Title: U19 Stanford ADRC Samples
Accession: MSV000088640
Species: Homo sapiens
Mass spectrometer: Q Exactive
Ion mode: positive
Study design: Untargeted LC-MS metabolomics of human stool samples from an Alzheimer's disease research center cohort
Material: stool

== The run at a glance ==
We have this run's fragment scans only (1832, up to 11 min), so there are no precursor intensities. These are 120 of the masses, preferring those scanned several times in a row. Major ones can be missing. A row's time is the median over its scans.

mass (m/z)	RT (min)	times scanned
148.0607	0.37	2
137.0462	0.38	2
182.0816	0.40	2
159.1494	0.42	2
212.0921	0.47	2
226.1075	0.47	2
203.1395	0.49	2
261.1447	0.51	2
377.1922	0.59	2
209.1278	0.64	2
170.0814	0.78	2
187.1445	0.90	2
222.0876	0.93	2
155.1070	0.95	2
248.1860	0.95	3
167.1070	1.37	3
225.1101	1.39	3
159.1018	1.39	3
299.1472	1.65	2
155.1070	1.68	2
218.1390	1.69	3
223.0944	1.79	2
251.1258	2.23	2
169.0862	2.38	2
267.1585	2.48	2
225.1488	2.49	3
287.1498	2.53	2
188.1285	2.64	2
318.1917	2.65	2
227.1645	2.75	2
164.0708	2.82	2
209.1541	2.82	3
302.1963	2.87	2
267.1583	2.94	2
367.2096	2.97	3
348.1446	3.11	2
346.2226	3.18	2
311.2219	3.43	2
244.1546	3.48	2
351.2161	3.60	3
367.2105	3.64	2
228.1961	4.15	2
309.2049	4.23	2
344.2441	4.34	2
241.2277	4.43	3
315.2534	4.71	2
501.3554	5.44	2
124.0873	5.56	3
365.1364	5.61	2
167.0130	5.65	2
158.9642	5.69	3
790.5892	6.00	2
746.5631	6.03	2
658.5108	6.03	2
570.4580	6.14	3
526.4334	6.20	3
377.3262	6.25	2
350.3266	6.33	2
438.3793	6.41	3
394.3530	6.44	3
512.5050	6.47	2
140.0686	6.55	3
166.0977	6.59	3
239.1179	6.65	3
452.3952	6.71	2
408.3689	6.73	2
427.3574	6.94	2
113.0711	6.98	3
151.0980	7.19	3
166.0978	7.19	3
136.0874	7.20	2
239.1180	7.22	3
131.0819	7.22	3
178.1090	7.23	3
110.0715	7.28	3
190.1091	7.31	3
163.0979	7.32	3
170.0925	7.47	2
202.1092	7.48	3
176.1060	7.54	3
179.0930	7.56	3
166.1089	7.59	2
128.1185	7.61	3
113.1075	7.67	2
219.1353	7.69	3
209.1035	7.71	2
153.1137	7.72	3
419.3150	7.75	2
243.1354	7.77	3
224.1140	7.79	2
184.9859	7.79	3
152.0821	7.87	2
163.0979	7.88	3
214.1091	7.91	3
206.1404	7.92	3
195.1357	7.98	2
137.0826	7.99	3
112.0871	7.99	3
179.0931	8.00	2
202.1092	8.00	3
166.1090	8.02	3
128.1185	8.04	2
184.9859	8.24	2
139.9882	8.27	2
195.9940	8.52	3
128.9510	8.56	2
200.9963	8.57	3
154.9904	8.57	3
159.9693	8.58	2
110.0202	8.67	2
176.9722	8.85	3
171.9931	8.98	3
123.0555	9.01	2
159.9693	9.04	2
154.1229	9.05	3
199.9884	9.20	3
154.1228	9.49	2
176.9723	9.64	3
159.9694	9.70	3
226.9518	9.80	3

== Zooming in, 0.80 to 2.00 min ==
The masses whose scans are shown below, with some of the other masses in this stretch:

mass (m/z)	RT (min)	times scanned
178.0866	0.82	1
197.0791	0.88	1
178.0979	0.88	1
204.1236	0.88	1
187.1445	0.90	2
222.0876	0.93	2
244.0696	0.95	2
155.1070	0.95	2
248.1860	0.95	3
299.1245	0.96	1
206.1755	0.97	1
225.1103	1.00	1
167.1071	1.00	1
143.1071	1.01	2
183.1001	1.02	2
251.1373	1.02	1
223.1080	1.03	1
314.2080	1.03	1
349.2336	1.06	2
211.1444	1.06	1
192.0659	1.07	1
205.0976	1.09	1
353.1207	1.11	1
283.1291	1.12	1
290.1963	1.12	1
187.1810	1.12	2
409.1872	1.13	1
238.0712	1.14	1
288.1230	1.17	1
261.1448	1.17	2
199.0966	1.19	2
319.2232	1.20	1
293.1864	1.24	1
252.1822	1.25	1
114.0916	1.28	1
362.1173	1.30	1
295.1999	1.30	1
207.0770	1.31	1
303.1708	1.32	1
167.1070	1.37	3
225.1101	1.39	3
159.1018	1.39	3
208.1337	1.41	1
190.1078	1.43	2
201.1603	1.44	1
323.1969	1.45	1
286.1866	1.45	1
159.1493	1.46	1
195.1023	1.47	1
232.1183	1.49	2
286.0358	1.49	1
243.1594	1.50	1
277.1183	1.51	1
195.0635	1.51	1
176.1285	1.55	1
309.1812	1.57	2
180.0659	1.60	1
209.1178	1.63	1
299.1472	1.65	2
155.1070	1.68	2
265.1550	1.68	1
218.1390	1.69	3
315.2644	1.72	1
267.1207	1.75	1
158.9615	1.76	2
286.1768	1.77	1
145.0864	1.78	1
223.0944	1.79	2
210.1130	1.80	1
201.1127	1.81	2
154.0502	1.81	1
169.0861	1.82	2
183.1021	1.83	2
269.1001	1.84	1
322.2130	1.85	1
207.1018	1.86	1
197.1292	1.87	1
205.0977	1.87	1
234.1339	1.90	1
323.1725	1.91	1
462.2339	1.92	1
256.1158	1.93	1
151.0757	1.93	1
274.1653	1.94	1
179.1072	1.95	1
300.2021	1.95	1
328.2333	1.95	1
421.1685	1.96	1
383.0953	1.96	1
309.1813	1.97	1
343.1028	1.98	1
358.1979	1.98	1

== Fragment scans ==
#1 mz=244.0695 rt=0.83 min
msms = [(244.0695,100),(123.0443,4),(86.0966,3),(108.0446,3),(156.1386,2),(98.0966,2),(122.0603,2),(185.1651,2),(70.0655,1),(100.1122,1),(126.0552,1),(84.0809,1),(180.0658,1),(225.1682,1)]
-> The ion is C10H11N3NaO3+. This ion alone may not settle the call.

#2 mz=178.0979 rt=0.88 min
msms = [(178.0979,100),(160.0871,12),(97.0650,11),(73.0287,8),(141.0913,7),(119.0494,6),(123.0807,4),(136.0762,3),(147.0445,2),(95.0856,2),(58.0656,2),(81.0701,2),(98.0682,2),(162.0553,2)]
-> Tentative composition C9H12N3O+. Estimated probability 0.70.
Peaks:
- 178.0979: C9H12N3O+ precursor
- 160.0871: C9H10N3+ (H2O lost)
- 136.0762: C8H10NO+ (CH2N2 lost)
- 123.0807: C8H11O+ (CHN3 lost)
- 119.0494: C8H7O+ (CH5N3 lost)
- 97.0650: C6H9O+ (C3H3N3 lost)
- 95.0856: C7H11+ (C2HN3O lost)
- 81.0701: C6H9+ (C3H3N3O lost)
- 58.0656: C3H8N+

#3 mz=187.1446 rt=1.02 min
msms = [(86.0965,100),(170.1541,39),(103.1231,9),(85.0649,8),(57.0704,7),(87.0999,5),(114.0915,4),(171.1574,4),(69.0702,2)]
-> Tentatively N-(5-acetamidopentyl)acetamide, CC(=O)NCCCCCNC(C)=O or a related isomer (C9H18N2O2, [M+H]+). Estimated probability 0.66. Likely class: Carboxylic acids and derivatives.
Candidates for C9H18N2O2 [M+H]+, with the chance of each:
- N-(5-acetamidopentyl)acetamide, CC(=O)NCCCCCNC(C)=O, p=0.49
- something else, p=0.51
Peaks:
- 114.0915: C6H12NO+ (C3H7NO lost)
- 103.1231: C5H15N2+ (C4H4O2 lost)
- 86.0965: C5H12N+
- 85.0649: C5H9O+
- 57.0704: C4H9+

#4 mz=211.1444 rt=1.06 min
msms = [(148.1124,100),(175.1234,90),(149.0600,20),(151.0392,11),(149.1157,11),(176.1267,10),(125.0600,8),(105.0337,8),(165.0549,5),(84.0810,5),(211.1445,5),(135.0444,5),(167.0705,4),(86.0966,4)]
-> Ion C11H19N2O2+, likely [M+NH4]+ of C11H15NO2; structure open. Estimated probability 0.94.
Peaks:
- 211.1445: C11H19N2O2+ precursor
- 175.1234: C11H15N2+ (2 H2O lost)
- 148.1124: C10H14N+ (CH5NO2 lost)
- 125.0600: C7H9O2+ (C4H10N2 lost)
- 105.0337: C7H5O+
- 86.0966: C5H12N+
- 84.0810: C5H10N+

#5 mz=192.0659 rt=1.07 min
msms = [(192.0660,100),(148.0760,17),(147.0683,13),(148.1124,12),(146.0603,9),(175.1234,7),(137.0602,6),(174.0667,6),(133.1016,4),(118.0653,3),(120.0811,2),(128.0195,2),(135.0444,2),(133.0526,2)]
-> The ion is C10H10NO3+. Possibly formed in the source. Estimated probability 1.00.
Peaks:
- 192.0660: C10H10NO3+ precursor
- 148.0760: C9H10NO+ (CO2 lost)
- 147.0683: C9H9NO+•
- 146.0603: C9H8NO+ (CH2O2 lost)
- 137.0602: C8H9O2+ (C2HNO lost)
- 135.0444: C8H7O2+ (C2H3NO lost)
- 133.0526: C8H7NO+•
- 120.0811: C8H10N+ (C2O3 lost)
- 118.0653: C8H8N+ (C2H2O3 lost)

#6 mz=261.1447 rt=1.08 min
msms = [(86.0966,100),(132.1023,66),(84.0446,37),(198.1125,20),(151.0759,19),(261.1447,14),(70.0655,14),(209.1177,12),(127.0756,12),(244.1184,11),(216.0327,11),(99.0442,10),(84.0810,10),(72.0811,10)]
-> Tentatively gamma-Glutamylleucine, CC(C)CC(NC(=O)CCC(N)C(=O)O)C(=O)O or a related isomer (C11H20N2O5, [M+H]+). Estimated probability 0.65.
Candidates for C11H20N2O5 [M+H]+, with the chance of each:
- gamma-Glutamylleucine, CC(C)CC(NC(=O)CCC(N)C(=O)O)C(=O)O, p=0.33
- gamma-Glu-Ile, CCC(C)C(NC(=O)CCC(N)C(=O)O)C(=O)O, p=0.15
- 2-[[(4S)-4-amino-4-carboxybutanoyl]amino]hexanoic acid, CCCCC(NC(=O)CCC(N)C(=O)O)C(=O)O, p=0.04
- something else, p=0.48
Peaks:
- 261.1447: C11H21N2O5+ precursor
- 244.1184: C11H18NO5+ (NH3 lost)
- 198.1125: C10H16NO3+ (CH5NO2 lost)
- 151.0759: C9H11O2+
- 132.1023: C6H14NO2+
- 127.0756: C7H11O2+
- 99.0442: C5H7O2+
- 86.0966: C5H12N+
- 84.0810: C5H10N+
- 84.0446: C4H6NO+
- 72.0811: C4H10N+
- 70.0655: C4H8N+

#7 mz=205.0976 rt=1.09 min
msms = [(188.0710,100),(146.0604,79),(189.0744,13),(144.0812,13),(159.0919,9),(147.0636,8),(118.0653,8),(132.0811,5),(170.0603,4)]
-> [M+H]+, C11H12N2O2, NC(Cc1c[nH]c2ccccc12)C(=O)O, Tryptophan [level 2] Alternative with the same formula: O=C(O)CNCc1c[nH]c2ccccc12.
Peaks:
- 188.0710: C11H10NO2+ (NH3 lost)
- 170.0603: C11H8NO+ (H2O + NH3 lost)
- 159.0919: C10H11N2+ (CH2O2 lost)
- 146.0604: C9H8NO+ (C2H5NO lost)
- 144.0812: C10H10N+ (CH3NO2 lost)
- 132.0811: C9H10N+ (C2H3NO2 lost)
- 118.0653: C8H8N+ (C3H5NO2 lost)

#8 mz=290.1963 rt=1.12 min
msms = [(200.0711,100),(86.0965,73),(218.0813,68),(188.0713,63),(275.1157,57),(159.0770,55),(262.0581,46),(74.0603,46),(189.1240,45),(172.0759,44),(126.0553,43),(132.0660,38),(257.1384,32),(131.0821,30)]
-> Low-mass fragments fit 132.0660 C5H10NO3+, 86.0965 C5H12N+, 74.0603 C3H8NO+. No formula scored well. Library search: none.

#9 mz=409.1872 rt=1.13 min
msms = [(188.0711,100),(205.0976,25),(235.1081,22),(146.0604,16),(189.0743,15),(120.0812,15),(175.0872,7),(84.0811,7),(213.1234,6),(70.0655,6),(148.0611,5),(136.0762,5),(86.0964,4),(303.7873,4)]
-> Appears at about the same time as scan 7, and together they fit one molecule, C11H12N2O2, as [M+H]+ there and [2M+H]+ here. The ion is then C22H25N4O4+.
Candidates for C22H24N4O4 [M+H]+, with the chance of each:
- NCC(=O)NC(Cc1ccccc1)C(=O)NC(Cc1c[nH]c2ccccc12)C(=O)O, p=0.33
- NC(Cc1ccccc1)C(=O)NCC(=O)NC(Cc1c[nH]c2ccccc12)C(=O)O, p=0.09
- something else, p=0.58
Peaks:
- 235.1081: C12H15N2O3+
- 213.1234: C10H17N2O3+
- 205.0976: C11H13N2O2+
- 188.0711: C11H10NO2+
- 175.0872: C10H11N2O+
- 148.0611: C5H10NO4+
- 146.0604: C9H8NO+
- 136.0762: C8H10NO+
- 120.0812: C8H10N+
- 86.0964: C5H12N+
- 84.0811: C5H10N+
- 70.0655: C4H8N+

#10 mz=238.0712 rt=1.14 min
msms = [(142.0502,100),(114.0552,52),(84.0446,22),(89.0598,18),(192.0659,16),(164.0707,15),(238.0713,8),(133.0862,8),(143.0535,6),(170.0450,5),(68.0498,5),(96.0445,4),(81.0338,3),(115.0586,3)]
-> The ion is C11H12NO5+. Estimated probability 1.00.
Peaks:
- 238.0713: C11H12NO5+ precursor
- 192.0659: C10H10NO3+ (CH2O2 lost)
- 170.0450: C7H8NO4+ (C4H4O lost)
- 164.0707: C9H10NO2+ (C2H2O3 lost)
- 142.0502: C6H8NO3+ (C5H4O2 lost)
- 114.0552: C5H8NO2+
- 84.0446: C4H6NO+
- 68.0498: C4H6N+

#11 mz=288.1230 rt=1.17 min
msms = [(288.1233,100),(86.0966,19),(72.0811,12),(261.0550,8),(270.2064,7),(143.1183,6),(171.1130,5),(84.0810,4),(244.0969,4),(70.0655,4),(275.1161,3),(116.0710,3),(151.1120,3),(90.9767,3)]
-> Tentative composition C16H18NO4+. The call may need more than this one scan. Estimated probability 0.61.
Peaks:
- 288.1233: C16H18NO4+ precursor
- 275.1161: C15H17NO4+•
- 244.0969: C14H14NO3+ (C2H4O lost)
- 151.1120: C10H15O+
- 116.0710: C5H10NO2+
- 86.0966: C5H12N+
- 84.0810: C5H10N+
- 72.0811: C4H10N+
- 70.0655: C4H8N+

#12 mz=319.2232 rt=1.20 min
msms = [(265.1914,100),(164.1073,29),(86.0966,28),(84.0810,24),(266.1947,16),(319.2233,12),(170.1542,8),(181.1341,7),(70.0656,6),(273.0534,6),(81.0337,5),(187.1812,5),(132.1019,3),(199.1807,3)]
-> Precursor loses 3 H2O to 265.1914. Low-mass fragments fit 170.1542 C10H20NO+, 86.0966 C5H12N+, 84.0810 C5H10N+, 81.0337 C5H5O+, 70.0656 C4H8N+. Tentative formulas, best first: C15H31N2O5+ 0.50. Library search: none.

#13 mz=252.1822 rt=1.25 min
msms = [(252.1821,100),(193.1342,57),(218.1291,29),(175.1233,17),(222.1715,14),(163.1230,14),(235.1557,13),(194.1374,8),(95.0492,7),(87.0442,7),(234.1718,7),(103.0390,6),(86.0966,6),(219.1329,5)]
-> Tentative composition C12H22N5O+. Estimated probability 0.68.
Candidates for C12H21N5O [M+H]+, with the chance of each:
- Arglecin, CC(C)Cc1ncc(CCCNC(=N)N)[nH]c1=O, p=0.26
- CC(C)C1C(=O)C(CCCNC(=N)N)=NC=C1N, p=0.13
- something else, p=0.61
Peaks:
- 252.1821: C12H22N5O+ precursor
- 235.1557: C12H19N4O+ (NH3 lost)
- 234.1718: C12H20N5+ (H2O lost)
- 222.1715: C11H20N5+ (CH2O lost)
- 193.1342: C11H17N2O+ (CH5N3 lost)
- 175.1233: C11H15N2+ (CH7N3O lost)
- 163.1230: C10H15N2+ (C2H7N3O lost)
- 95.0492: C6H7O+
- 86.0966: C5H12N+

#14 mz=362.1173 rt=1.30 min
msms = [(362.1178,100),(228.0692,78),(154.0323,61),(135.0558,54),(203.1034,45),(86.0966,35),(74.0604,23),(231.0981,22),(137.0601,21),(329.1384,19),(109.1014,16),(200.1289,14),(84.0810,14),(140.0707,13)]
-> Ion C17H20N3O4S+, likely [M+H]+ of C17H19N3O4S; structure open. Estimated probability 0.77.
Candidates for C17H19N3O4S [M+H]+, with the chance of each:
- Cc1c(OCCCO)ccnc1CS(=O)c1nc2cccc(O)c2[nH]1 (in silico), p=0.05
- OCCCOc1ccnc(CSc2nc3c(O)cccc3[nH]2)c1CO (in silico), p=0.05
- Cc1c(OCCCO)ccnc1CS(=O)c1nc2ccc(O)cc2[nH]1 (in silico), p=0.04
- something else, p=0.86
Peaks:
- 362.1178: C17H20N3O4S+ precursor
- 329.1384: C17H19N3O4+•
- 228.0692: C10H14NO3S+
- 203.1034: C8H15N2O4+
- 154.0323: C7H8NOS+
- 140.0707: C7H10NO2+
- 137.0601: C8H9O2+
- 135.0558: C7H7N2O+
- 109.1014: C8H13+
- 86.0966: C5H12N+
- 84.0810: C5H10N+
- 74.0604: C3H8NO+

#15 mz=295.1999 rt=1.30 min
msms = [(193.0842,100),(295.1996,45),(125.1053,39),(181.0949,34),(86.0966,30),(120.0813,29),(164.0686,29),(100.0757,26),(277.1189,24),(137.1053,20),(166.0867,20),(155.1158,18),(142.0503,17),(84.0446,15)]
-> Ion C14H28N2NaO3+, likely [M+Na]+ of C14H28N2O3; structure open. This ion alone may not settle the call. Estimated probability 0.83.
Peaks:
- 295.1996: C14H28N2NaO3+ precursor
- 193.0842: C9H14NaO3+
- 181.0949: C7H14N2NaO2+
- 164.0686: C7H11NNaO2+
- 155.1158: C6H16N2NaO+
- 142.0503: C6H8NO3+
- 137.1053: C6H14N2Na+
- 125.1053: C5H14N2Na+
- 120.0813: C8H10N+
- 100.0757: C5H10NO+
- 86.0966: C5H12N+
- 84.0446: C4H6NO+

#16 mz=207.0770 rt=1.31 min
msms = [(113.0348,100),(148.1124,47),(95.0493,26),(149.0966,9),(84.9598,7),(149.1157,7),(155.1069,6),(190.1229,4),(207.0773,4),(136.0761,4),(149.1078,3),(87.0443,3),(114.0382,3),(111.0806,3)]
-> Tentative composition C10H11N2O3+. Estimated probability 0.59.
Peaks:
- 207.0773: C10H11N2O3+ precursor
- 113.0348: C4H5N2O2+ (C6H6O lost)
- 95.0493: C6H7O+

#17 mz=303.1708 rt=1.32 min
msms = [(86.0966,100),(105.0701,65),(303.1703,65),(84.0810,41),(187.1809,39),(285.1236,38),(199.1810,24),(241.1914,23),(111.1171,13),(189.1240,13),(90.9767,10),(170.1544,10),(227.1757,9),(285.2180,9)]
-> Low-mass fragments fit 170.1544 C10H20NO+, 111.1171 C8H15+, 105.0701 C8H9+, 86.0966 C5H12N+, 84.0810 C5H10N+. Tentative formulas, best first: C17H23N2O3+ 0.26. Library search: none.

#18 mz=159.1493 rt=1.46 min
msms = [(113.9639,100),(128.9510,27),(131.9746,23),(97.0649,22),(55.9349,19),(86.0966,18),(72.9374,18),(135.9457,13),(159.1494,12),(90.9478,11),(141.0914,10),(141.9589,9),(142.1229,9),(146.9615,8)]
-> The ion is C8H19N2O+. Possibly formed in the source. Much of the strong signal is not assigned to this ion.

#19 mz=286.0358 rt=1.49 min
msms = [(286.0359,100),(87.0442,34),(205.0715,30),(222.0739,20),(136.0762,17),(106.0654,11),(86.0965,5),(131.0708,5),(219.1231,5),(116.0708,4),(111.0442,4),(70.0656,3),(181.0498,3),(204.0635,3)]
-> Low-mass fragments fit 70.0656 C4H8N+. Tentative formulas, best first: C9H13NNaO6S+ 0.23. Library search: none.

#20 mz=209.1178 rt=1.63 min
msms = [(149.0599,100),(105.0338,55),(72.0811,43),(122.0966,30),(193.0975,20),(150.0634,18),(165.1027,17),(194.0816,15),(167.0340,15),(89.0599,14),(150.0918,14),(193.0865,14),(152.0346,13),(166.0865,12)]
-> Ion C12H17O3+, likely [M+H]+ of C12H16O3; structure open. Estimated probability 0.80.
Candidates for C12H16O3 [M+H]+, with the chance of each:
- 2-propan-2-yloxyethyl benzoate, CC(C)OCCOC(=O)c1ccccc1, p=0.14
- something else, p=0.86
Peaks:
- 193.0865: C11H13O3+ (CH4 lost)
- 149.0599: C9H9O2+ (C3H8O lost)
- 105.0338: C7H5O+

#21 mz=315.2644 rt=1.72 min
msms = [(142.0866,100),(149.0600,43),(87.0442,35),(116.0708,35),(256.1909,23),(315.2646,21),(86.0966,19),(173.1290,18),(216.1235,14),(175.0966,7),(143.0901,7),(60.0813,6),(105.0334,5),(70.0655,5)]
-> Tentative composition C17H35N2O3+. Estimated probability 0.58.
Peaks:
- 315.2646: C17H35N2O3+ precursor
- 256.1909: C14H26NO3+ (C3H9N lost)
- 173.1290: C8H17N2O2+
- 149.0600: C9H9O2+
- 142.0866: C7H12NO2+
- 116.0708: C5H10NO2+
- 105.0334: C7H5O+
- 87.0442: C4H7O2+
- 86.0966: C5H12N+
- 70.0655: C4H8N+
- 60.0813: C3H10N+

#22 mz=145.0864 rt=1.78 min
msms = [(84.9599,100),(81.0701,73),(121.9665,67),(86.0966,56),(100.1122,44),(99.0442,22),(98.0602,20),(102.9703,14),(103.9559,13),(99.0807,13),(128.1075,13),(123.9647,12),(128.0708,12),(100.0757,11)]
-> Precursor loses CH2O2 to 99.0807, C2H6O to 99.0442, CH2O2 + H2O to 81.0701. Low-mass fragments fit 100.0757 C5H10NO+, 99.0807 C6H11O+, 99.0442 C5H7O2+, 98.0602 C5H8NO+, 81.0701 C6H9+. No formula scored well. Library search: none.

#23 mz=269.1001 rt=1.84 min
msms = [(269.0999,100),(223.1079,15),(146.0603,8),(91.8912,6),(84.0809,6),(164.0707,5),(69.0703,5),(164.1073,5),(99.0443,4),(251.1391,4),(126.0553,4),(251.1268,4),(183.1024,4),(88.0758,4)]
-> Low-mass fragments fit 164.1073 C10H14NO+, 126.0553 C6H8NO2+, 99.0443 C5H7O2+, 88.0758 C4H10NO+, 84.0809 C5H10N+, 69.0703 C5H9+. No formula scored well. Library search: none.

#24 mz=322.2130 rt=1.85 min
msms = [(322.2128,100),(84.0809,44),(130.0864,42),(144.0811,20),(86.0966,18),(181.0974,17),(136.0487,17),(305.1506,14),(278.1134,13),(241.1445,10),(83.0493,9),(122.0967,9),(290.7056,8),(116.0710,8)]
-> Ion C17H28N3O3+, likely [M+H]+ of C17H27N3O3; structure open. Estimated probability 0.82.
Peaks:
- 322.2128: C17H28N3O3+ precursor
- 181.0974: C9H13N2O2+
- 144.0811: C10H10N+
- 130.0864: C6H12NO2+
- 122.0967: C8H12N+
- 116.0710: C5H10NO2+
- 86.0966: C5H12N+
- 84.0809: C5H10N+
- 83.0493: C5H7O+

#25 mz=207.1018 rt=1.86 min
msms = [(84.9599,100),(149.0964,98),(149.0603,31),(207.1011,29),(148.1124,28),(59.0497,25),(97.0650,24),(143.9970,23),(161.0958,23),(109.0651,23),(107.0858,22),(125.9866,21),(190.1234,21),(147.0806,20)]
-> The ion is C12H15O3+. Estimated probability 0.93.
Peaks:
- 207.1011: C12H15O3+ precursor
- 161.0958: C11H13O+ (CH2O2 lost)
- 149.0964: C10H13O+ (C2H2O2 lost)
- 149.0603: C9H9O2+ (C3H6O lost)
- 147.0806: C10H11O+ (C2H4O2 lost)
- 109.0651: C7H9O+ (C5H6O2 lost)
- 107.0858: C8H11+
- 97.0650: C6H9O+
- 59.0497: C3H7O+

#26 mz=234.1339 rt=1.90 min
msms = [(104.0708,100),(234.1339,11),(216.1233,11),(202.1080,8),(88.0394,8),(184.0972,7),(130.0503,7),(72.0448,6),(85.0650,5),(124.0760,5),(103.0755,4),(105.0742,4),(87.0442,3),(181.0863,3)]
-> [M+H]+ of C10H19NO5; best candidate, uncertain: Methyl pantothenate, COC(=O)CCNC(=O)C(O)C(C)(C)CO. Estimated probability 0.65.
Candidates for C10H19NO5 [M+H]+, with the chance of each:
- Methyl pantothenate, COC(=O)CCNC(=O)C(O)C(C)(C)CO, p=0.65
- something else, p=0.35
Peaks:
- 234.1339: C10H20NO5+ precursor
- 216.1233: C10H18NO4+ (H2O lost)
- 202.1080: C9H16NO4+ (CH4O lost)
- 184.0972: C9H14NO3+
- 130.0503: C5H8NO3+
- 124.0760: C7H10NO+
- 104.0708: C4H10NO2+
- 88.0394: C3H6NO2+
- 85.0650: C5H9O+
- 72.0448: C3H6NO+

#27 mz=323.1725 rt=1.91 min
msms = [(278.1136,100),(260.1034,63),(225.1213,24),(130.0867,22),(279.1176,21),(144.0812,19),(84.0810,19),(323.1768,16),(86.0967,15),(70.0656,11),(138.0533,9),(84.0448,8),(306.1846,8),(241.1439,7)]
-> Precursor loses C2H7N to 278.1136. Low-mass fragments fit 144.0812 C10H10N+, 130.0867 C6H12NO2+, 86.0967 C5H12N+, 84.0810 C5H10N+, 84.0448 C4H6NO+, 70.0656 C4H8N+. No formula scored well. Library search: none.

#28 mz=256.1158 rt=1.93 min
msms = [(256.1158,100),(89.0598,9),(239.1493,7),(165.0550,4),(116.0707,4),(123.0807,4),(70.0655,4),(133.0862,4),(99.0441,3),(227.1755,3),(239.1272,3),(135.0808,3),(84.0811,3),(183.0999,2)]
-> Elutes with scan 26, and together they fit one molecule, C10H19NO5, as [M+H]+ there and [M+Na]+ here. Without that clue: [M+Na]+ of C10H19NO5; best candidate, uncertain: Hopantenic acid, CC(C)(CO)C(O)C(=O)NCCCC(=O)O. This scan alone may not settle the call. Estimated probability 0.54.
Candidates for C10H19NO5 [M+Na]+, with the chance of each:
- Hopantenic acid, CC(C)(CO)C(O)C(=O)NCCCC(=O)O, p=0.54
- something else, p=0.46
Peaks:
- 256.1158: C10H19NNaO5+ precursor
- 183.0999: C8H16NaO3+ (C2H3NO2 lost)
- 165.0550: C9H9O3+
- 135.0808: C9H11O+
- 133.0862: C6H13O3+
- 123.0807: C8H11O+
- 116.0707: C5H10NO2+
- 99.0441: C5H7O2+
- 89.0598: C4H9O2+
- 84.0811: C5H10N+
- 70.0655: C4H8N+

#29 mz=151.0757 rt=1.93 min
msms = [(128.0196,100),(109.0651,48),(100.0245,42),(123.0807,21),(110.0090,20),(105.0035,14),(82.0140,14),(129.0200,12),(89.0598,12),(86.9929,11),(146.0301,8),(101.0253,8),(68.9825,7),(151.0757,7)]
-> The ion is C9H11O2+. Much of the strong signal is not assigned to this ion.

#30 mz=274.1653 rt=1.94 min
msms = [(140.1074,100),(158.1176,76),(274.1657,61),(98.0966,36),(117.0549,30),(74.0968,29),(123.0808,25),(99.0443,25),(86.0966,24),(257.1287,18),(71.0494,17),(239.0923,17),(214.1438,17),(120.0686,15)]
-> Tentative composition C13H24NO5+. Estimated probability 0.78.
Candidates for C13H23NO5 [M+H]+, with the chance of each:
- CCOC(=O)OC(C)OC(=O)C1CCC(CN)CC1, p=0.15
- 2-acetamido-9-ethoxy-9-oxononanoic acid, CCOC(=O)CCCCCCC(NC(C)=O)C(=O)O, p=0.05
- something else, p=0.80
Peaks:
- 274.1657: C13H24NO5+ precursor
- 214.1438: C11H20NO3+ (C2H4O2 lost)
- 158.1176: C8H16NO2+
- 140.1074: C8H14NO+
- 123.0808: C8H11O+
- 117.0549: C5H9O3+
- 99.0443: C5H7O2+
- 98.0966: C6H12N+
- 86.0966: C5H12N+
- 74.0968: C4H12N+
- 71.0494: C4H7O+

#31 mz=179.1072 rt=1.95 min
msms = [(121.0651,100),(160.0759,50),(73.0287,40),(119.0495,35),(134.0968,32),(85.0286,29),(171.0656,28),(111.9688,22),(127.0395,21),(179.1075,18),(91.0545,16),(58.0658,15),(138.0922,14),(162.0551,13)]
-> Low-mass fragments fit 134.0968 C9H12N+, 121.0651 C8H9O+, 91.0545 C7H7+, 85.0286 C4H5O2+, 73.0287 C3H5O2+, 58.0658 C3H8N+. No formula scored well. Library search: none.

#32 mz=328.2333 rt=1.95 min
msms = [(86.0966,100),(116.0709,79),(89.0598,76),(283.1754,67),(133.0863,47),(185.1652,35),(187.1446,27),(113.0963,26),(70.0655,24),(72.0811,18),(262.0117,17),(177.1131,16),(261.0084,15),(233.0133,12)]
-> Tentative composition C14H34NO7+. Estimated probability 0.70.
Peaks:
- 283.1754: C12H27O7+ (C2H7N lost)
- 177.1131: C8H17O4+
- 133.0863: C6H13O3+
- 113.0963: C7H13O+
- 89.0598: C4H9O2+

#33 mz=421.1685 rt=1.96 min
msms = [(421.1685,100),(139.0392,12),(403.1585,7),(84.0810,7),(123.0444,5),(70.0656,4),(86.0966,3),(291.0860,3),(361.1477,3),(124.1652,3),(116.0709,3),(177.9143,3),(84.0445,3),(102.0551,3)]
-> Tentative composition C20H23F2N4O4+. Estimated probability 0.66.
Candidates for C20H22F2N4O4 [M+H]+, with the chance of each:
- CC(N)C(=O)NC1CCN(c2c(F)cc3c(=O)c(C(=O)O)cn(C4CC4)c3c2F)C1, p=0.44
- something else, p=0.56
Peaks:
- 421.1685: C20H23F2N4O4+ precursor
- 403.1585: C20H21F2N4O3+ (H2O lost)
- 361.1477: C18H19F2N4O2+ (C2H4O2 lost)
- 291.0860: C19H11F2N+•
- 139.0392: C7H7O3+
- 123.0444: C7H7O2+
- 116.0709: C5H10NO2+
- 102.0551: C4H8NO2+
- 86.0966: C5H12N+
- 84.0810: C5H10N+
- 84.0445: C4H6NO+
- 70.0656: C4H8N+

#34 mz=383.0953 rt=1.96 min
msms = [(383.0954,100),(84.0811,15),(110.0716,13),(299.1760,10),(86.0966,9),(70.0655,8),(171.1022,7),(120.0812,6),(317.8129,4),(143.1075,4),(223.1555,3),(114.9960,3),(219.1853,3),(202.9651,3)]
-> Low-mass fragments fit 171.1022 C9H15O3+, 143.1075 C8H15O2+, 120.0812 C8H10N+, 110.0716 C5H8N3+, 86.0966 C5H12N+, 84.0811 C5H10N+, 70.0655 C4H8N+. No formula scored well. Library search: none.

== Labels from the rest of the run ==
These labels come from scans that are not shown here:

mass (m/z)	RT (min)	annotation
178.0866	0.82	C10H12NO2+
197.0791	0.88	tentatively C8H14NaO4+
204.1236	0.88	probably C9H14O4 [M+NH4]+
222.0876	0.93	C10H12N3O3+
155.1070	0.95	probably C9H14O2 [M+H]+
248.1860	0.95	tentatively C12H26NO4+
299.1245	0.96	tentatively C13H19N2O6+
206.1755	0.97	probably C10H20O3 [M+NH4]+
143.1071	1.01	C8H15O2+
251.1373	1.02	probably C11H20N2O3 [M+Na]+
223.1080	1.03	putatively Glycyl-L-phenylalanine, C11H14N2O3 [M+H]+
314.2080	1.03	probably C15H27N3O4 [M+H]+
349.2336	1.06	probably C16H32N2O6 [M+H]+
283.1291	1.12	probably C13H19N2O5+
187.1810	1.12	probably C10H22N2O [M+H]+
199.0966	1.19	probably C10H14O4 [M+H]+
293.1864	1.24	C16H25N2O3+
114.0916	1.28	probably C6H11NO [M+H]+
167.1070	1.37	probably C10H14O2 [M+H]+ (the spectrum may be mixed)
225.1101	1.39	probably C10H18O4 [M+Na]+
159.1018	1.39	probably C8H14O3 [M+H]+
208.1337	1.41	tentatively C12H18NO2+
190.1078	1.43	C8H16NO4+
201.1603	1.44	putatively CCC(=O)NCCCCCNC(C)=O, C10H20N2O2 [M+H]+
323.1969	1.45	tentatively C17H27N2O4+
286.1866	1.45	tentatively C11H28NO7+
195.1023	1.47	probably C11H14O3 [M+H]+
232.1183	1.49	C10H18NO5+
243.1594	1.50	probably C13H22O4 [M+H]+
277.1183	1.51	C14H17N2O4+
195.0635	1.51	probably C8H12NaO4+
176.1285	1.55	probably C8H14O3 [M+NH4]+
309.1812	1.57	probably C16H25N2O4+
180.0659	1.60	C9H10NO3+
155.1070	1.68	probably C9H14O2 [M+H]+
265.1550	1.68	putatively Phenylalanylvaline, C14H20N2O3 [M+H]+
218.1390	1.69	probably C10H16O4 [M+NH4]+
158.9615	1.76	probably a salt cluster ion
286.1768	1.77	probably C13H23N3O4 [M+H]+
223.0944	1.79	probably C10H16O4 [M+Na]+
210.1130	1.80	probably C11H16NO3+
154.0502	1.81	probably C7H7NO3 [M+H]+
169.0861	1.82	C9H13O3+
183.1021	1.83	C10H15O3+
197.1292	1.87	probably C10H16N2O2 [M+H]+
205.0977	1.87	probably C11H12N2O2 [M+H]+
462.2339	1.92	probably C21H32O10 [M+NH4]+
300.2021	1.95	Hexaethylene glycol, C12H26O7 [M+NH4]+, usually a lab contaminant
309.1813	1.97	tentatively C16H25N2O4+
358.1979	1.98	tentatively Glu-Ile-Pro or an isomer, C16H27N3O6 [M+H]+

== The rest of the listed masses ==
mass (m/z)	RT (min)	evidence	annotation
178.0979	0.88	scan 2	tentatively C9H12N3O+
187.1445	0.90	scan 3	tentatively N-(5-acetamidopentyl)acetamide or an isomer, C9H18N2O2 [M+H]+
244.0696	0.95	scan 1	probably C10H11N3NaO3+
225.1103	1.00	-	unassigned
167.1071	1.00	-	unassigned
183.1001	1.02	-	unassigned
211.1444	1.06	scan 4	probably C11H15NO2 [M+NH4]+
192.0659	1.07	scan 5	C10H10NO3+
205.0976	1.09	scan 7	putatively Tryptophan or an isomer, C11H12N2O2 [M+H]+
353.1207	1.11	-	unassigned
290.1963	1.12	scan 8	unassigned
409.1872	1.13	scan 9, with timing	probably [2M+H]+ of the molecule that gives 205.0976 (putatively Tryptophan or an isomer)
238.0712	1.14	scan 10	C11H12NO5+
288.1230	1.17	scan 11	tentatively C16H18NO4+
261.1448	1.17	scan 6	tentatively gamma-Glutamylleucine or an isomer, C11H20N2O5 [M+H]+
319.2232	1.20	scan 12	unassigned
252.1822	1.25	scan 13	tentatively C12H22N5O+
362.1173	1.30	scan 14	probably C17H19N3O4S [M+H]+
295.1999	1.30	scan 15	probably C14H28N2O3 [M+Na]+
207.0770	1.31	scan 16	tentatively C10H11N2O3+
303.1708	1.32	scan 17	unassigned
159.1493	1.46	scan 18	probably C8H19N2O+ (the spectrum may be mixed)
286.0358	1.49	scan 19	unassigned
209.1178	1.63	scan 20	probably C12H16O3 [M+H]+
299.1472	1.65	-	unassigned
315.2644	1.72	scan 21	tentatively C17H35N2O3+
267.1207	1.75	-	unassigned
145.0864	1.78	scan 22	unassigned
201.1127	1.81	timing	probably [M+H]+ of the molecule that gives 223.0944 (C10H16O4)
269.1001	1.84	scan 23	unassigned
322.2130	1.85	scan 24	probably C17H27N3O3 [M+H]+
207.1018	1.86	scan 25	C12H15O3+
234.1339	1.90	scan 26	tentatively Methyl pantothenate, C10H19NO5 [M+H]+
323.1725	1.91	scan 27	unassigned
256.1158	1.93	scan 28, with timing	tentatively Hopantenic acid, C10H19NO5 [M+Na]+, though it may just be [M+Na]+ of the molecule that gives 234.1339 (tentatively Methyl pantothenate)
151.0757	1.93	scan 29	probably C9H11O2+ (the spectrum may be mixed)
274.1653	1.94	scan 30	tentatively C13H24NO5+
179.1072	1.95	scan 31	unassigned
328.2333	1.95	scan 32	tentatively C14H34NO7+
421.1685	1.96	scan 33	tentatively C20H23F2N4O4+
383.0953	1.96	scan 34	unassigned
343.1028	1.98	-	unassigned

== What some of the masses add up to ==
- At 1.09 min, 2 masses probably come from one molecule, putatively Tryptophan or an isomer (C11H12N2O2): 205.0976 [M+H]+ and 409.1872 [2M+H]+.
- At 1.79 min, 2 masses probably come from one molecule, C10H16O4: 223.0944 [M+Na]+ and 201.1127 [M+H]+.